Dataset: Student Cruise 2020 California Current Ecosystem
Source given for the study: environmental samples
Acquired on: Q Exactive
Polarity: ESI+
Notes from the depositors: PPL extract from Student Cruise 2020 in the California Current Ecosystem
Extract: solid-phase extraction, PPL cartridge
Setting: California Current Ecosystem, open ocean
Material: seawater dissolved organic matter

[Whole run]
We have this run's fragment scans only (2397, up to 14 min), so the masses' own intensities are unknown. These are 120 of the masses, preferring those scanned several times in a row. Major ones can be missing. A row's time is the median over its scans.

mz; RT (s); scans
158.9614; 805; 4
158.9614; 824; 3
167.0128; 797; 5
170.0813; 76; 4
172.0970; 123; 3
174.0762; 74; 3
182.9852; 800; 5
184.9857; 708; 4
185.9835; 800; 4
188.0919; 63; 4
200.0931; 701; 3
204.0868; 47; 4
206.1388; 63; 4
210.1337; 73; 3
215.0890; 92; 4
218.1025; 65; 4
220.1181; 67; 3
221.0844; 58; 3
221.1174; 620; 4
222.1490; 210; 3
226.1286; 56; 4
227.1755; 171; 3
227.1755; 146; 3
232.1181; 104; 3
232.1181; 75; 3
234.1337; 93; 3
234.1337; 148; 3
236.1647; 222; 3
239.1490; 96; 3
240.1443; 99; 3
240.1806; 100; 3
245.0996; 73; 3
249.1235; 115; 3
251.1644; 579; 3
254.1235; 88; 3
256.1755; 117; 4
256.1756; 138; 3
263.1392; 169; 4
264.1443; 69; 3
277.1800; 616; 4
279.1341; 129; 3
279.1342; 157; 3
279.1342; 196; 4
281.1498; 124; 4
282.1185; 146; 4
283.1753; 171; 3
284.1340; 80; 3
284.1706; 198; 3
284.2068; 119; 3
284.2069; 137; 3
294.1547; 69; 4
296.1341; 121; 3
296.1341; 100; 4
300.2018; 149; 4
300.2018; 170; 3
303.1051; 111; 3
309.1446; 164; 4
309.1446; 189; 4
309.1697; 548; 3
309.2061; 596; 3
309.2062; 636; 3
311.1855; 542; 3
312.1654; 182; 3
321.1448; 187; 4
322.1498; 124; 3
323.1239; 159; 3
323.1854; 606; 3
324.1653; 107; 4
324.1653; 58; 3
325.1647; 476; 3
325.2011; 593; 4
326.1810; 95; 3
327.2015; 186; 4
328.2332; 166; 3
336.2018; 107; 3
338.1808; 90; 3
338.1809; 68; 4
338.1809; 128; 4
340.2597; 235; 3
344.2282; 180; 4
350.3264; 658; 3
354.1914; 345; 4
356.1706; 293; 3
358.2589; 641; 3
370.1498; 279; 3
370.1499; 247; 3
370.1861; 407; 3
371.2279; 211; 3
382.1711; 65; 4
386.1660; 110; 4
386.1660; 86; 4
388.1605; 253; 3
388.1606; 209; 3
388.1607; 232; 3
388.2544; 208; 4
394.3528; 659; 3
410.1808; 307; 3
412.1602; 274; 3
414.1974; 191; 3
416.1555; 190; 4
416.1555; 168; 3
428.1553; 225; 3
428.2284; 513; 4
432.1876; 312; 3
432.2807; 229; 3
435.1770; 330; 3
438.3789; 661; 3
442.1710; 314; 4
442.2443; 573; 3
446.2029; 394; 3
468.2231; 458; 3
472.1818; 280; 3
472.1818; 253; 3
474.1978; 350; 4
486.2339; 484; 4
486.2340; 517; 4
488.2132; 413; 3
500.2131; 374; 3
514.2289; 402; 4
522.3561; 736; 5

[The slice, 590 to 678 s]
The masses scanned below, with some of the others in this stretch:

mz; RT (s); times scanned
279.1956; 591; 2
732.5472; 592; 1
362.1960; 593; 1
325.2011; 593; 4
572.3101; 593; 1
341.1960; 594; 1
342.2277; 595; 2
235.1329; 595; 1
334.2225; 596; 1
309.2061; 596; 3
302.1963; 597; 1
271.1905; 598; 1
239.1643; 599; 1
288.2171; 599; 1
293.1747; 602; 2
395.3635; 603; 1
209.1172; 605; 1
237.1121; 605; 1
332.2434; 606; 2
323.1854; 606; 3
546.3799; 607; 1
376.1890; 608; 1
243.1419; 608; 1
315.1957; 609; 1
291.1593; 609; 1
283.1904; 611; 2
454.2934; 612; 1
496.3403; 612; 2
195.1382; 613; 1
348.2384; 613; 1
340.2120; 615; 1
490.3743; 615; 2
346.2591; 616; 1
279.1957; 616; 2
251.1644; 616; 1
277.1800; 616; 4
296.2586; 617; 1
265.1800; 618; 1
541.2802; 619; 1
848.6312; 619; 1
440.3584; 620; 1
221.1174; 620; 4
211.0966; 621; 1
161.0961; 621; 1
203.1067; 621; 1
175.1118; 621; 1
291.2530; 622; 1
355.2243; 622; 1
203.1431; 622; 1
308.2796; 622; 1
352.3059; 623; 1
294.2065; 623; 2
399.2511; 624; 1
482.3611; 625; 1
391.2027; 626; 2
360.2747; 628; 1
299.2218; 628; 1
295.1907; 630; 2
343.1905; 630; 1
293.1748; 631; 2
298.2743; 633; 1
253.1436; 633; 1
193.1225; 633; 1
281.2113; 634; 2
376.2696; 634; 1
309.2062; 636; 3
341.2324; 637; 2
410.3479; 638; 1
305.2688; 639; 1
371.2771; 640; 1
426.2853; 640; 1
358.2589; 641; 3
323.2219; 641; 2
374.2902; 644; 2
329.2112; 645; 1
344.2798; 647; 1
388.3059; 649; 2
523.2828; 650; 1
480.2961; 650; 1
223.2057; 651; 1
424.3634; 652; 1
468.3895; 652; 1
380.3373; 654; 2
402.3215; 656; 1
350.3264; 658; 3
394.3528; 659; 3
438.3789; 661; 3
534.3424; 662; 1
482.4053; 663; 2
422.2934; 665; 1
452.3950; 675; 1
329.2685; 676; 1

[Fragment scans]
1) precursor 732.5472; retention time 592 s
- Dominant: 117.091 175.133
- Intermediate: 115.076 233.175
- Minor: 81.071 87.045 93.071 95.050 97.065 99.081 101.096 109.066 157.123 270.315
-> Tentatively PPG (12), CC(O)COC(C)COC(C)COC(C)COC(C)COC(C)COC(C)COC(C)COC(C)COC(C)COC(C)COC(C)CO (C36H74O13, [M+NH4]+). Likely class: Organooxygen compounds.
Annotated peaks: 270.315: C18H40N+; 233.175: C12H25O4+; 175.133: C9H19O3+; 117.091: C6H13O2+; 115.076: C6H11O2+; 101.096: C6H13O+; 99.081: C6H11O+; 97.065: C6H9O+; 93.071: C7H9+; 81.071: C6H9+
Candidates for C36H74O13 [M+NH4]+, with the chance of each: 0.66 PPG (12), CC(O)COC(C)COC(C)COC(C)COC(C)COC(C)COC(C)COC(C)COC(C)COC(C)COC(C)COC(C)CO; 0.05 OCCCOCCCOCCCOCCCOCCCOCCCOCCCOCCCOCCCOCCCOCCCOCCCO; 0.29 none of these

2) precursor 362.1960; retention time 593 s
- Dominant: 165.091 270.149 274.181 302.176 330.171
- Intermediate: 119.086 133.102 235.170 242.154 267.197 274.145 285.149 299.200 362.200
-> Likely formula C20H27NO5 ([M+H]+, ion C20H28NO5+).
Annotated peaks: 362.200: C20H28NO5+ precursor; 330.171: C19H24NO4+; 302.176: C18H24NO3+; 285.149: C18H21O3+; 274.181: C17H24NO2+; 274.145: C16H20NO3+; 270.149: C17H20NO2+; 242.154: C16H20NO+; 235.170: C15H23O2+; 165.091: C10H13O2+; 133.102: C10H13+; 119.086: C9H11+

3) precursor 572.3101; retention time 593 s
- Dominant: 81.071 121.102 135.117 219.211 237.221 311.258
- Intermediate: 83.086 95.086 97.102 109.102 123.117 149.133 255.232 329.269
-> Probably SQMG 16:1, C25H46O11S, as [M+NH4]+.
Annotated peaks: 329.269: C19H37O4+; 311.258: C19H35O3+; 255.232: C16H31O2+; 237.221: C16H29O+; 219.211: C16H27+; 149.133: C11H17+; 135.117: C10H15+; 123.117: C9H15+; 121.102: C9H13+; 109.102: C8H13+; 97.102: C7H13+; 95.086: C7H11+; 83.086: C6H11+; 81.071: C6H9+

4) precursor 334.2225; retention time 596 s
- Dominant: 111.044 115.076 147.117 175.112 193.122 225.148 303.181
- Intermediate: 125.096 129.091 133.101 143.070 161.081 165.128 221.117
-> Likely formula C16H28O6 ([M+NH4]+, ion C16H32NO6+).
Annotated peaks: 303.181: C15H27O6+; 225.148: C13H21O3+; 175.112: C12H15O+; 165.128: C11H17O+; 161.081: C7H13O4+; 147.117: C11H15+; 143.070: C7H11O3+; 133.101: C10H13+; 129.091: C7H13O2+; 125.096: C8H13O+; 115.076: C6H11O2+; 111.044: C6H7O2+

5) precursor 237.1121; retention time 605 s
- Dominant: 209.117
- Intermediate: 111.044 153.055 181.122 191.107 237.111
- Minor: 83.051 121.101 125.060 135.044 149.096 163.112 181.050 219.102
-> Ion formula C13H17O4+; adduct and structure open.
Annotated peaks: 237.111: C13H17O4+ precursor; 209.117: C12H17O3+; 191.107: C12H15O2+; 181.122: C11H17O2+; 181.050: C9H9O4+; 163.112: C11H15O+; 153.055: C8H9O3+; 125.060: C7H9O2+; 111.044: C6H7O2+

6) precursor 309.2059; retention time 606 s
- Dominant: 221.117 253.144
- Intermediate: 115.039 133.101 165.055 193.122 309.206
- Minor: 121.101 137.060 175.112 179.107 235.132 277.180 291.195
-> Ion formula C18H29O4+; adduct and structure open.
Annotated peaks: 309.206: C18H29O4+ precursor; 291.195: C18H27O3+; 277.180: C17H25O3+; 253.144: C14H21O4+; 221.117: C13H17O3+; 193.122: C12H17O2+; 179.107: C11H15O2+; 175.112: C12H15O+; 165.055: C9H9O3+; 137.060: C8H9O2+; 133.101: C10H13+; 121.101: C9H13+; 115.039: C5H7O3+

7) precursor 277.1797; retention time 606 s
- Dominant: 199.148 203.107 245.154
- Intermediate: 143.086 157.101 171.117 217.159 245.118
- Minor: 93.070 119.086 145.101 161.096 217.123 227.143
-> Ion formula C17H25O3+; adduct and structure open.
Annotated peaks: 245.154: C16H21O2+; 227.143: C16H19O+; 217.159: C15H21O+; 217.123: C14H17O2+; 203.107: C13H15O2+; 199.148: C15H19+; 171.117: C13H15+; 161.096: C11H13O+; 157.101: C12H13+; 145.101: C11H13+; 143.086: C11H11+; 119.086: C9H11+; 93.070: C7H9+

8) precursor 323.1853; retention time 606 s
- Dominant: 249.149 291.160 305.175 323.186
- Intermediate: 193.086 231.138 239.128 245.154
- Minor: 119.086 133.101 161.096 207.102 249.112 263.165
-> Ion formula C18H27O5+; adduct and structure open.
Annotated peaks: 323.186: C18H27O5+ precursor; 305.175: C18H25O4+; 291.160: C17H23O4+; 263.165: C16H23O3+; 249.149: C15H21O3+; 249.112: C14H17O4+; 245.154: C16H21O2+; 231.138: C15H19O2+; 207.102: C12H15O3+; 193.086: C11H13O3+; 161.096: C11H13O+; 133.101: C10H13+; 119.086: C9H11+

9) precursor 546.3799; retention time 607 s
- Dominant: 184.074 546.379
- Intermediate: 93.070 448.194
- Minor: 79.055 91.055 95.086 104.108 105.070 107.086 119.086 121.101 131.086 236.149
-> [M+H]+ of LDGTS 22:6, C32H51NO6 (rule-based lipid annotation).
Annotated peaks: 546.379: C32H52NO6+ precursor; 236.149: C10H22NO5+; 131.086: C10H11+; 121.101: C9H13+; 119.086: C9H11+; 107.086: C8H11+; 105.070: C8H9+; 95.086: C7H11+; 93.070: C7H9+; 91.055: C7H7+; 79.055: C6H7+

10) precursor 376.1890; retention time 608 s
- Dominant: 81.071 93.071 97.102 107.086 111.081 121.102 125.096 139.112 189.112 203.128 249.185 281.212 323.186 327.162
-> By mass alone: 139.112 C9H15O+, 125.096 C8H13O+, 121.102 C9H13+, 111.081 C7H11O+, 107.086 C8H11+, 97.102 C7H13+, 93.071 C7H9+, 81.071 C6H9+. No formula scored well. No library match.

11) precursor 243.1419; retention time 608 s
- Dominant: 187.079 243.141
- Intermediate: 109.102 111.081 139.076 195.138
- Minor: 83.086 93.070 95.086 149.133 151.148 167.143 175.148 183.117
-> Likely formula C13H22O2S ([M+H]+, ion C13H23O2S+).
Annotated peaks: 243.141: C13H23O2S+ precursor; 195.138: C12H19O2+; 187.079: C9H15O2S+; 175.148: C13H19+; 151.148: C11H19+; 149.133: C11H17+; 139.076: C8H11O2+; 111.081: C7H11O+; 109.102: C8H13+; 95.086: C7H11+; 83.086: C6H11+

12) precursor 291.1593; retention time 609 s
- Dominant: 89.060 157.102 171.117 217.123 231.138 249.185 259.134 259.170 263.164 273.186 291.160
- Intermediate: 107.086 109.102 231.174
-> Ion formula C17H23O4+; adduct and structure open.
Annotated peaks: 291.160: C17H23O4+ precursor; 263.164: C16H23O3+; 259.134: C16H19O3+; 231.138: C15H19O2+; 217.123: C14H17O2+; 171.117: C13H15+; 157.102: C12H13+; 109.102: C8H13+; 107.086: C8H11+

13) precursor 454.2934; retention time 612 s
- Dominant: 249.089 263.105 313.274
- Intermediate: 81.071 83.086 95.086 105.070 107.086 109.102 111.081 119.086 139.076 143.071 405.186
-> LPE 16:0, C21H44NO7P, [M+H]+; lysophosphatidylethanolamine by its class-specific fragments.
Annotated peaks: 313.274: C19H37O3+; 249.089: C10H18O5P+; 143.071: C7H11O3+; 139.076: C8H11O2+; 119.086: C9H11+; 111.081: C7H11O+; 109.102: C8H13+; 107.086: C8H11+; 105.070: C8H9+; 95.086: C7H11+; 83.086: C6H11+; 81.071: C6H9+

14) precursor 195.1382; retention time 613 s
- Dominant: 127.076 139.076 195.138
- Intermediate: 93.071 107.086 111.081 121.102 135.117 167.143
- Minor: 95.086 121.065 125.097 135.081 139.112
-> Ion formula C12H19O2+; adduct and structure open.
Annotated peaks: 195.138: C12H19O2+ precursor; 167.143: C11H19O+; 139.112: C9H15O+; 139.076: C8H11O2+; 135.117: C10H15+; 135.081: C9H11O+; 127.076: C7H11O2+; 125.097: C8H13O+; 121.102: C9H13+; 121.065: C8H9O+; 111.081: C7H11O+; 107.086: C8H11+; 95.086: C7H11+; 93.071: C7H9+

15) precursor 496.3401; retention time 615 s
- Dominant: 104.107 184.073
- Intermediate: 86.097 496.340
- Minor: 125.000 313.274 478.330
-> [M+H]+ of LPC 16:0, C24H50NO7P (rule-based lipid annotation).
Annotated peaks: 496.340: C24H51NO7P+ precursor; 478.330: C24H49NO6P+; 184.073: C5H15NO4P+; 125.000: C2H6O4P+; 104.107: C5H14NO+; 86.097: C5H12N+

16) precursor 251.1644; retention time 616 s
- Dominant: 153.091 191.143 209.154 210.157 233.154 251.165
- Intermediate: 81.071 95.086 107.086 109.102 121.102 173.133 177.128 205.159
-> Ion formula C15H23O3+; adduct and structure open.
Annotated peaks: 251.165: C15H23O3+ precursor; 233.154: C15H21O2+; 209.154: C13H21O2+; 205.159: C14H21O+; 191.143: C13H19O+; 177.128: C12H17O+; 173.133: C13H17+; 153.091: C9H13O2+; 121.102: C9H13+; 109.102: C8H13+; 107.086: C8H11+; 95.086: C7H11+; 81.071: C6H9+

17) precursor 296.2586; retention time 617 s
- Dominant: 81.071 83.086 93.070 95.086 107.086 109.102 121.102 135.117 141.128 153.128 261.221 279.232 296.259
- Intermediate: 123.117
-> Ion formula C18H34NO2+; adduct and structure open.
Annotated peaks: 296.259: C18H34NO2+ precursor; 279.232: C18H31O2+; 261.221: C18H29O+; 153.128: C10H17O+; 141.128: C9H17O+; 135.117: C10H15+; 123.117: C9H15+; 121.102: C9H13+; 109.102: C8H13+; 107.086: C8H11+; 95.086: C7H11+; 93.070: C7H9+; 83.086: C6H11+; 81.071: C6H9+

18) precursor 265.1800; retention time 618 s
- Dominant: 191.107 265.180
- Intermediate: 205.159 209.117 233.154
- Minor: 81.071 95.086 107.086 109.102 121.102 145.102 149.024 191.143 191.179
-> Ion formula C16H25O3+; adduct and structure open.
Annotated peaks: 265.180: C16H25O3+ precursor; 233.154: C15H21O2+; 205.159: C14H21O+; 191.179: C14H23+; 191.143: C13H19O+; 191.107: C12H15O2+; 145.102: C11H13+; 121.102: C9H13+; 109.102: C8H13+; 107.086: C8H11+; 95.086: C7H11+; 81.071: C6H9+

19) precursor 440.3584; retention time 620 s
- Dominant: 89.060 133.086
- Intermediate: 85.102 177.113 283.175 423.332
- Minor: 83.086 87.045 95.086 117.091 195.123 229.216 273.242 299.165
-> Likely formula C22H46O7 ([M+NH4]+, ion C22H50NO7+).
Annotated peaks: 423.332: C22H47O7+; 283.175: C12H27O7+; 229.216: C14H29O2+; 177.113: C8H17O4+; 133.086: C6H13O3+; 89.060: C4H9O2+; 85.102: C6H13+
Candidates for C22H46O7 [M+NH4]+, with the chance of each: 0.44 CCCCCCCCCCOCCOCCOCCOCCOCCOCCO; 0.05 CC(C)CCCCCCCOCCOCCOCCOCCOCCOCCO; 0.51 none of these

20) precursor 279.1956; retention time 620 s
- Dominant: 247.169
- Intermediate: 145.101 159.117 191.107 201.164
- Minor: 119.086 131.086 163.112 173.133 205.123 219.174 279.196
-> Ion formula C17H27O3+; adduct and structure open.
Annotated peaks: 279.196: C17H27O3+ precursor; 247.169: C16H23O2+; 219.174: C15H23O+; 205.123: C13H17O2+; 201.164: C15H21+; 191.107: C12H15O2+; 159.117: C12H15+; 145.101: C11H13+

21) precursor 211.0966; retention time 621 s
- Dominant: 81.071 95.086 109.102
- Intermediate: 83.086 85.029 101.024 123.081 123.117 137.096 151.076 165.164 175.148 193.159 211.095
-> Ion formula C11H15O4+; adduct and structure open.
Annotated peaks: 211.095: C11H15O4+ precursor; 151.076: C9H11O2+; 137.096: C9H13O+; 123.117: C9H15+; 123.081: C8H11O+; 109.102: C8H13+; 101.024: C4H5O3+; 95.086: C7H11+; 85.029: C4H5O2+; 83.086: C6H11+; 81.071: C6H9+

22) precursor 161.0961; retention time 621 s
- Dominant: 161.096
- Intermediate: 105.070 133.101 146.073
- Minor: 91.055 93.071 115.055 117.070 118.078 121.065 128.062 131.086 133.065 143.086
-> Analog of 4-Phenyl-3-buten-2-one (CC(=O)C=Cc1ccccc1); mass difference +14.0157, +CH2. Ion C11H13O+, neutral C11H12O. Probably one more CH2 (methylated form or homolog); the site is not known. The link is tentative.
Annotated peaks: 161.096: C11H13O+ precursor; 146.073: C10H10O+•; 143.086: C11H11+; 133.101: C10H13+; 131.086: C10H11+; 121.065: C8H9O+; 117.070: C9H9+; 115.055: C9H7+; 105.070: C8H9+; 93.071: C7H9+; 91.055: C7H7+

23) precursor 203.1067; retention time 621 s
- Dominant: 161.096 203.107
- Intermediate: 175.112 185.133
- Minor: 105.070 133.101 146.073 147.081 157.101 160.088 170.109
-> Ion formula C13H15O2+; adduct and structure open.
Annotated peaks: 203.107: C13H15O2+ precursor; 175.112: C12H15O+; 161.096: C11H13O+; 133.101: C10H13+; 105.070: C8H9+

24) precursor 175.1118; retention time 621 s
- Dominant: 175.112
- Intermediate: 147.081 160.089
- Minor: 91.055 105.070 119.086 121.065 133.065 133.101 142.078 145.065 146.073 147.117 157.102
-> Ion formula C12H15O+; adduct and structure open.
Annotated peaks: 175.112: C12H15O+ precursor; 160.089: C11H12O+•; 157.102: C12H13+; 147.117: C11H15+; 147.081: C10H11O+; 146.073: C10H10O+•; 145.065: C10H9O+; 142.078: C11H10+•; 133.101: C10H13+; 133.065: C9H9O+; 121.065: C8H9O+; 119.086: C9H11+; 105.070: C8H9+; 91.055: C7H7+

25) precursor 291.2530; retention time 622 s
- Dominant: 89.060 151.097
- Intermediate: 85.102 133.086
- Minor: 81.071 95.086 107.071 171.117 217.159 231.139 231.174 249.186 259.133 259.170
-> Likely formula C16H34O4 ([M+H]+, ion C16H35O4+).
Annotated peaks: 151.097: C6H15O4+; 107.071: C4H11O3+; 95.086: C7H11+; 85.102: C6H13+; 81.071: C6H9+

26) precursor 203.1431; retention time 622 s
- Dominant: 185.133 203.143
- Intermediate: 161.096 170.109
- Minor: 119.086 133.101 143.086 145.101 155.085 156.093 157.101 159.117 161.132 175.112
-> Ion formula C14H19O+; adduct and structure open.
Annotated peaks: 203.143: C14H19O+ precursor; 185.133: C14H17+; 175.112: C12H15O+; 170.109: C13H14+•; 161.132: C12H17+; 161.096: C11H13O+; 157.101: C12H13+; 143.086: C11H11+; 119.086: C9H11+

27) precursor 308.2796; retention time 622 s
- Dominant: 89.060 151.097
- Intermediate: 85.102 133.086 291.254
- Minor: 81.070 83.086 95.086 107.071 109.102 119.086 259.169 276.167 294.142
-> Comes out with scan 25, and together they fit one molecule, C16H34O4, as [M+H]+ there and [M+NH4]+ here. Tentatively 2-[2-(2-decoxyethoxy)ethoxy]ethanol, CCCCCCCCCCOCCOCCOCCO or a related isomer (C16H34O4, [M+NH4]+).
Annotated peaks: 291.254: C16H35O4+; 151.097: C6H15O4+; 107.071: C4H11O3+; 85.102: C6H13+; 81.070: C6H9+

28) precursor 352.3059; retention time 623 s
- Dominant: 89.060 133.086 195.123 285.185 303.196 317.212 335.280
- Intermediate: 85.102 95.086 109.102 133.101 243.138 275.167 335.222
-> Likely formula C18H38O5 ([M+NH4]+, ion C18H42NO5+).
Annotated peaks: 335.280: C18H39O5+; 195.123: C8H19O5+; 133.101: C10H13+; 109.102: C8H13+; 95.086: C7H11+; 85.102: C6H13+
Candidates for C18H38O5 [M+NH4]+, with the chance of each: 0.19 2-[2-[2-(2-decoxyethoxy)ethoxy]ethoxy]ethanol, CCCCCCCCCCOCCOCCOCCOCCO; 0.81 none of these

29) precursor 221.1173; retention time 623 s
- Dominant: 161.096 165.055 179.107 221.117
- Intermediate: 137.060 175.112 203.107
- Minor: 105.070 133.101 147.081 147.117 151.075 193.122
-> Ion formula C13H17O3+; adduct and structure open.
Annotated peaks: 221.117: C13H17O3+ precursor; 203.107: C13H15O2+; 193.122: C12H17O2+; 179.107: C11H15O2+; 175.112: C12H15O+; 165.055: C9H9O3+; 161.096: C11H13O+; 137.060: C8H9O2+; 133.101: C10H13+

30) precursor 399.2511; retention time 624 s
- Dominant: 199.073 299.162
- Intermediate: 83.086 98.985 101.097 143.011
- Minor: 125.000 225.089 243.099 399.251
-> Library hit: Tri(butoxyethyl)phosphate; C18H39O7P; [M+H]+; CCCCOCCOP(=O)(OCCOCCCC)OCCOCCCC.
Annotated peaks: 399.251: C18H40O7P+ precursor; 299.162: C12H28O6P+ (*OP(=O)(OCCOCCCC)OCCOCCCC); 243.099: C8H20O6P+; 225.089: C8H18O5P+; 199.073: C6H16O5P+; 143.011: C2H8O5P+; 125.000: C2H6O4P+; 101.097: C6H13O+ (*CCOCCCC); 98.985: H4O4P+; 83.086: C6H11+

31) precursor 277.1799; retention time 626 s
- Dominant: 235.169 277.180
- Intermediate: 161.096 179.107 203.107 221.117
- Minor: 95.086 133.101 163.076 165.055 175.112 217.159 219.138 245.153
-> Ion formula C17H25O3+; adduct and structure open.
Annotated peaks: 277.180: C17H25O3+ precursor; 235.169: C15H23O2+; 221.117: C13H17O3+; 217.159: C15H21O+; 203.107: C13H15O2+; 179.107: C11H15O2+; 175.112: C12H15O+; 165.055: C9H9O3+; 161.096: C11H13O+

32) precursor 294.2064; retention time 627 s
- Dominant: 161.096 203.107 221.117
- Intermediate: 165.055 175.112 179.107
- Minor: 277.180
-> Ion formula C17H28NO3+; adduct and structure open.
Annotated peaks: 221.117: C13H17O3+; 179.107: C11H15O2+; 175.112: C12H15O+; 165.055: C9H9O3+; 161.096: C11H13O+

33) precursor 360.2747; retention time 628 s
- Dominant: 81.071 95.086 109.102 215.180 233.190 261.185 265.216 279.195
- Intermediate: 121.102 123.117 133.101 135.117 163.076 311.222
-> Likely formula C19H34O5 ([M+NH4]+, ion C19H38NO5+).
Annotated peaks: 311.222: C18H31O4+; 279.195: C17H27O3+; 265.216: C17H29O2+; 261.185: C17H25O2+; 233.190: C16H25O+; 215.180: C16H23+; 163.076: C10H11O2+; 135.117: C10H15+; 133.101: C10H13+; 123.117: C9H15+; 121.102: C9H13+; 109.102: C8H13+; 95.086: C7H11+; 81.071: C6H9+

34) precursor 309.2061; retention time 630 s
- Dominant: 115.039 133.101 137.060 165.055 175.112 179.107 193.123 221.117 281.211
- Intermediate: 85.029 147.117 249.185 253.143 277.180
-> Ion formula C18H29O4+; adduct and structure open.
Annotated peaks: 281.211: C17H29O3+; 277.180: C17H25O3+; 253.143: C14H21O4+; 249.185: C16H25O2+; 221.117: C13H17O3+; 193.123: C12H17O2+; 179.107: C11H15O2+; 175.112: C12H15O+; 165.055: C9H9O3+; 147.117: C11H15+; 137.060: C8H9O2+; 133.101: C10H13+; 115.039: C5H7O3+; 85.029: C4H5O2+

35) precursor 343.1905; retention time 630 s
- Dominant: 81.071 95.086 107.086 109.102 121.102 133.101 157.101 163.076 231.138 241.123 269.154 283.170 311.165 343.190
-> Ion formula C21H27O4+; adduct and structure open.
Annotated peaks: 343.190: C21H27O4+ precursor; 311.165: C20H23O3+; 283.170: C19H23O2+; 269.154: C18H21O2+; 241.123: C16H17O2+; 231.138: C15H19O2+; 163.076: C10H11O2+; 157.101: C12H13+; 133.101: C10H13+; 121.102: C9H13+; 109.102: C8H13+; 107.086: C8H11+; 95.086: C7H11+; 81.071: C6H9+

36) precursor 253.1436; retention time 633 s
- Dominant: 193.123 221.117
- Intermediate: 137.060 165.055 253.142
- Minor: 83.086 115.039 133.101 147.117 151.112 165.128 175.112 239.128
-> Likely formula C14H20O4 ([M+H]+, ion C14H21O4+).
Annotated peaks: 253.142: C14H21O4+ precursor; 221.117: C13H17O3+; 193.123: C12H17O2+; 165.055: C9H9O3+; 137.060: C8H9O2+; 115.039: C5H7O3+; 83.086: C6H11+
Candidates for C14H20O4 [M+H]+, with the chance of each: 0.09 COC(=O)CCC(=O)C1=C(C)C(=O)CCC1(C)C (in silico); 0.07 COC(=O)C1(C)CC2C(=O)CC1(C)C(=O)C2(C)C; 0.84 none of these

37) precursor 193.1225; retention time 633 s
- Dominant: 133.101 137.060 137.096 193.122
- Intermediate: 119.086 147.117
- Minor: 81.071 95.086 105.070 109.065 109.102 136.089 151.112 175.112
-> Ion formula C12H17O2+; adduct and structure open.
Annotated peaks: 193.122: C12H17O2+ precursor; 175.112: C12H15O+; 151.112: C10H15O+; 147.117: C11H15+; 137.096: C9H13O+; 137.060: C8H9O2+; 133.101: C10H13+; 119.086: C9H11+; 109.102: C8H13+; 109.065: C7H9O+; 105.070: C8H9+; 95.086: C7H11+; 81.071: C6H9+

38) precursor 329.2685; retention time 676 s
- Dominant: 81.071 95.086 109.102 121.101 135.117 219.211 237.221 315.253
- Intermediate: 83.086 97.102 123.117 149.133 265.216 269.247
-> Likely formula C19H36O4 ([M+H]+, ion C19H37O4+).
Annotated peaks: 265.216: C17H29O2+; 237.221: C16H29O+; 219.211: C16H27+; 149.133: C11H17+; 135.117: C10H15+; 123.117: C9H15+; 121.101: C9H13+; 109.102: C8H13+; 97.102: C7H13+; 95.086: C7H11+; 83.086: C6H11+; 81.071: C6H9+

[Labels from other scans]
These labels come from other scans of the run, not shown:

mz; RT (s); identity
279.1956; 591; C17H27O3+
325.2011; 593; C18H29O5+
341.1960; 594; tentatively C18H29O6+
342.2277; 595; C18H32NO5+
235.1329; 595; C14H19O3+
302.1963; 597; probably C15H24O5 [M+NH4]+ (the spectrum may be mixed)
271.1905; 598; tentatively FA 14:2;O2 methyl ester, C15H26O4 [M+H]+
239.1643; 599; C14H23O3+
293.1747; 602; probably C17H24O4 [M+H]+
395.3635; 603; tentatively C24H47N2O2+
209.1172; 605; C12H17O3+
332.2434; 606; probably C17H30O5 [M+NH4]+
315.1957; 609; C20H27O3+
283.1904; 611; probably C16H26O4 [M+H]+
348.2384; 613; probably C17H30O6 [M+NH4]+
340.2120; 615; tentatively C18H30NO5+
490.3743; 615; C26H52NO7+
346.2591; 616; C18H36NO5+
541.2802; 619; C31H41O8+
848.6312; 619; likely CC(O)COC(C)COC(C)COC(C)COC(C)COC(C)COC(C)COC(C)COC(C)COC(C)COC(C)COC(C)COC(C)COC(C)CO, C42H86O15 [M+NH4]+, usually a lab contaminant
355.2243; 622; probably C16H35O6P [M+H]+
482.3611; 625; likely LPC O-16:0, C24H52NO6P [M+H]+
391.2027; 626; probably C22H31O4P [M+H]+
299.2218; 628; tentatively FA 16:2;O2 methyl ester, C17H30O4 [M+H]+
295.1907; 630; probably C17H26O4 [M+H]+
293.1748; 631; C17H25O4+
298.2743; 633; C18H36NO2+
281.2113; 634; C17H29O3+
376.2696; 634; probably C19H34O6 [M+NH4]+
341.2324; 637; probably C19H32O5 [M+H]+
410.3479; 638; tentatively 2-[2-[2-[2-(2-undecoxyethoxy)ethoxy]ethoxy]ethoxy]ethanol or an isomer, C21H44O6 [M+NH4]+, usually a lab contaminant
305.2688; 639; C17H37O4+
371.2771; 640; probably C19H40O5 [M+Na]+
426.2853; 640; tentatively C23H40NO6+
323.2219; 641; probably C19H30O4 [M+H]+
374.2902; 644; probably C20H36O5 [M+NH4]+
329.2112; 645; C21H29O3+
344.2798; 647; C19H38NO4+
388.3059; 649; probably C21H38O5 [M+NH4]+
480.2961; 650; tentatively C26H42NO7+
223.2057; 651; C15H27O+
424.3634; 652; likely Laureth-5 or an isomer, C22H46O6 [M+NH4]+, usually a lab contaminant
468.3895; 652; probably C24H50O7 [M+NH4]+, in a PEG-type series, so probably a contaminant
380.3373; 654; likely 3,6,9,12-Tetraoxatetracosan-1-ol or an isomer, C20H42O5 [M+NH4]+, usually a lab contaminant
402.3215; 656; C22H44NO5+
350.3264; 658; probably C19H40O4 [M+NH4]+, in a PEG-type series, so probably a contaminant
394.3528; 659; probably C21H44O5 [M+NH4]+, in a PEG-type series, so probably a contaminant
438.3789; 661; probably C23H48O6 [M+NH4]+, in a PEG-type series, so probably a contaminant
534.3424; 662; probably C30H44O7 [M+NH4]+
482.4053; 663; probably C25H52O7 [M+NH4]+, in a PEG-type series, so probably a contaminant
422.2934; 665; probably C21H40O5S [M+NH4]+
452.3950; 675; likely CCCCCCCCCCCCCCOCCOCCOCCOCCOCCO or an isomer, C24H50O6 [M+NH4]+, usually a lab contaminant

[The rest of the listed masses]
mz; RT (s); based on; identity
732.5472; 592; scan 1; tentatively PPG (12), C36H74O13 [M+NH4]+, usually a lab contaminant
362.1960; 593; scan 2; probably C20H27NO5 [M+H]+
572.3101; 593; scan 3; likely SQMG 16:1, C25H46O11S [M+NH4]+
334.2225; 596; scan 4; probably C16H28O6 [M+NH4]+
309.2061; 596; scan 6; C18H29O4+
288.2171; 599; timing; probably [M+NH4]+ of the molecule that gives 271.1905 (tentatively FA 14:2;O2 methyl ester)
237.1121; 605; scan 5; C13H17O4+
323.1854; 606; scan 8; C18H27O5+
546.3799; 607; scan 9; LDGTS 22:6, C32H51NO6 [M+H]+
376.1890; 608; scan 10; unlabelled
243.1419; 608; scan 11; probably C13H22O2S [M+H]+
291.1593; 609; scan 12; C17H23O4+
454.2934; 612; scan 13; LPE 16:0, C21H44NO7P [M+H]+
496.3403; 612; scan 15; LPC 16:0, C24H50NO7P [M+H]+
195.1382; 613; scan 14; C12H19O2+
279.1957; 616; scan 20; C17H27O3+
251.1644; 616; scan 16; C15H23O3+
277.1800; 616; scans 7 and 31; C17H25O3+
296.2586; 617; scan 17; C18H34NO2+
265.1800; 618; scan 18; C16H25O3+
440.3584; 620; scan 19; probably C22H46O7 [M+NH4]+
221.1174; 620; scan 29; C13H17O3+
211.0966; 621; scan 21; C11H15O4+
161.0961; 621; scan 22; C11H13O+
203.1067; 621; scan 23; C13H15O2+
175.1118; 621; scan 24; C12H15O+
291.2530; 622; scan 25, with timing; probably [M+H]+ of the molecule that gives 308.2796 (tentatively 2-[2-(2-decoxyethoxy)ethoxy]ethanol or an isomer), usually a lab contaminant
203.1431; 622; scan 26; C14H19O+
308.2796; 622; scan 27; tentatively 2-[2-(2-decoxyethoxy)ethoxy]ethanol or an isomer, C16H34O4 [M+NH4]+, usually a lab contaminant
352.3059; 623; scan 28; probably C18H38O5 [M+NH4]+
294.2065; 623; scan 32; C17H28NO3+
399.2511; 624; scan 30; putatively Tri(butoxyethyl)phosphate, C18H39O7P [M+H]+, usually a lab contaminant
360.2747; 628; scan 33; probably C19H34O5 [M+NH4]+
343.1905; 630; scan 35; C21H27O4+
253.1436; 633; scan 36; probably C14H20O4 [M+H]+
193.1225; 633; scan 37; C12H17O2+
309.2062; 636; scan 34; C18H29O4+
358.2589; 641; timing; probably [M+NH4]+ of the molecule that gives 341.2324 (C19H32O5)
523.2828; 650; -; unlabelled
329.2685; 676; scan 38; probably C19H36O4 [M+H]+

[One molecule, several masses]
- At 598 s, 2 masses probably come from one molecule, tentatively FA 14:2;O2 methyl ester (C15H26O4): 271.1905 [M+H]+ and 288.2171 [M+NH4]+.
- At 622 s, 2 masses probably come from one molecule, tentatively 2-[2-(2-decoxyethoxy)ethoxy]ethanol or an isomer (C16H34O4), usually a lab contaminant: 308.2796 [M+NH4]+ and 291.2530 [M+H]+.
- At 637 s, 2 masses probably come from one molecule, C19H32O5: 341.2324 [M+H]+ and 358.2589 [M+NH4]+.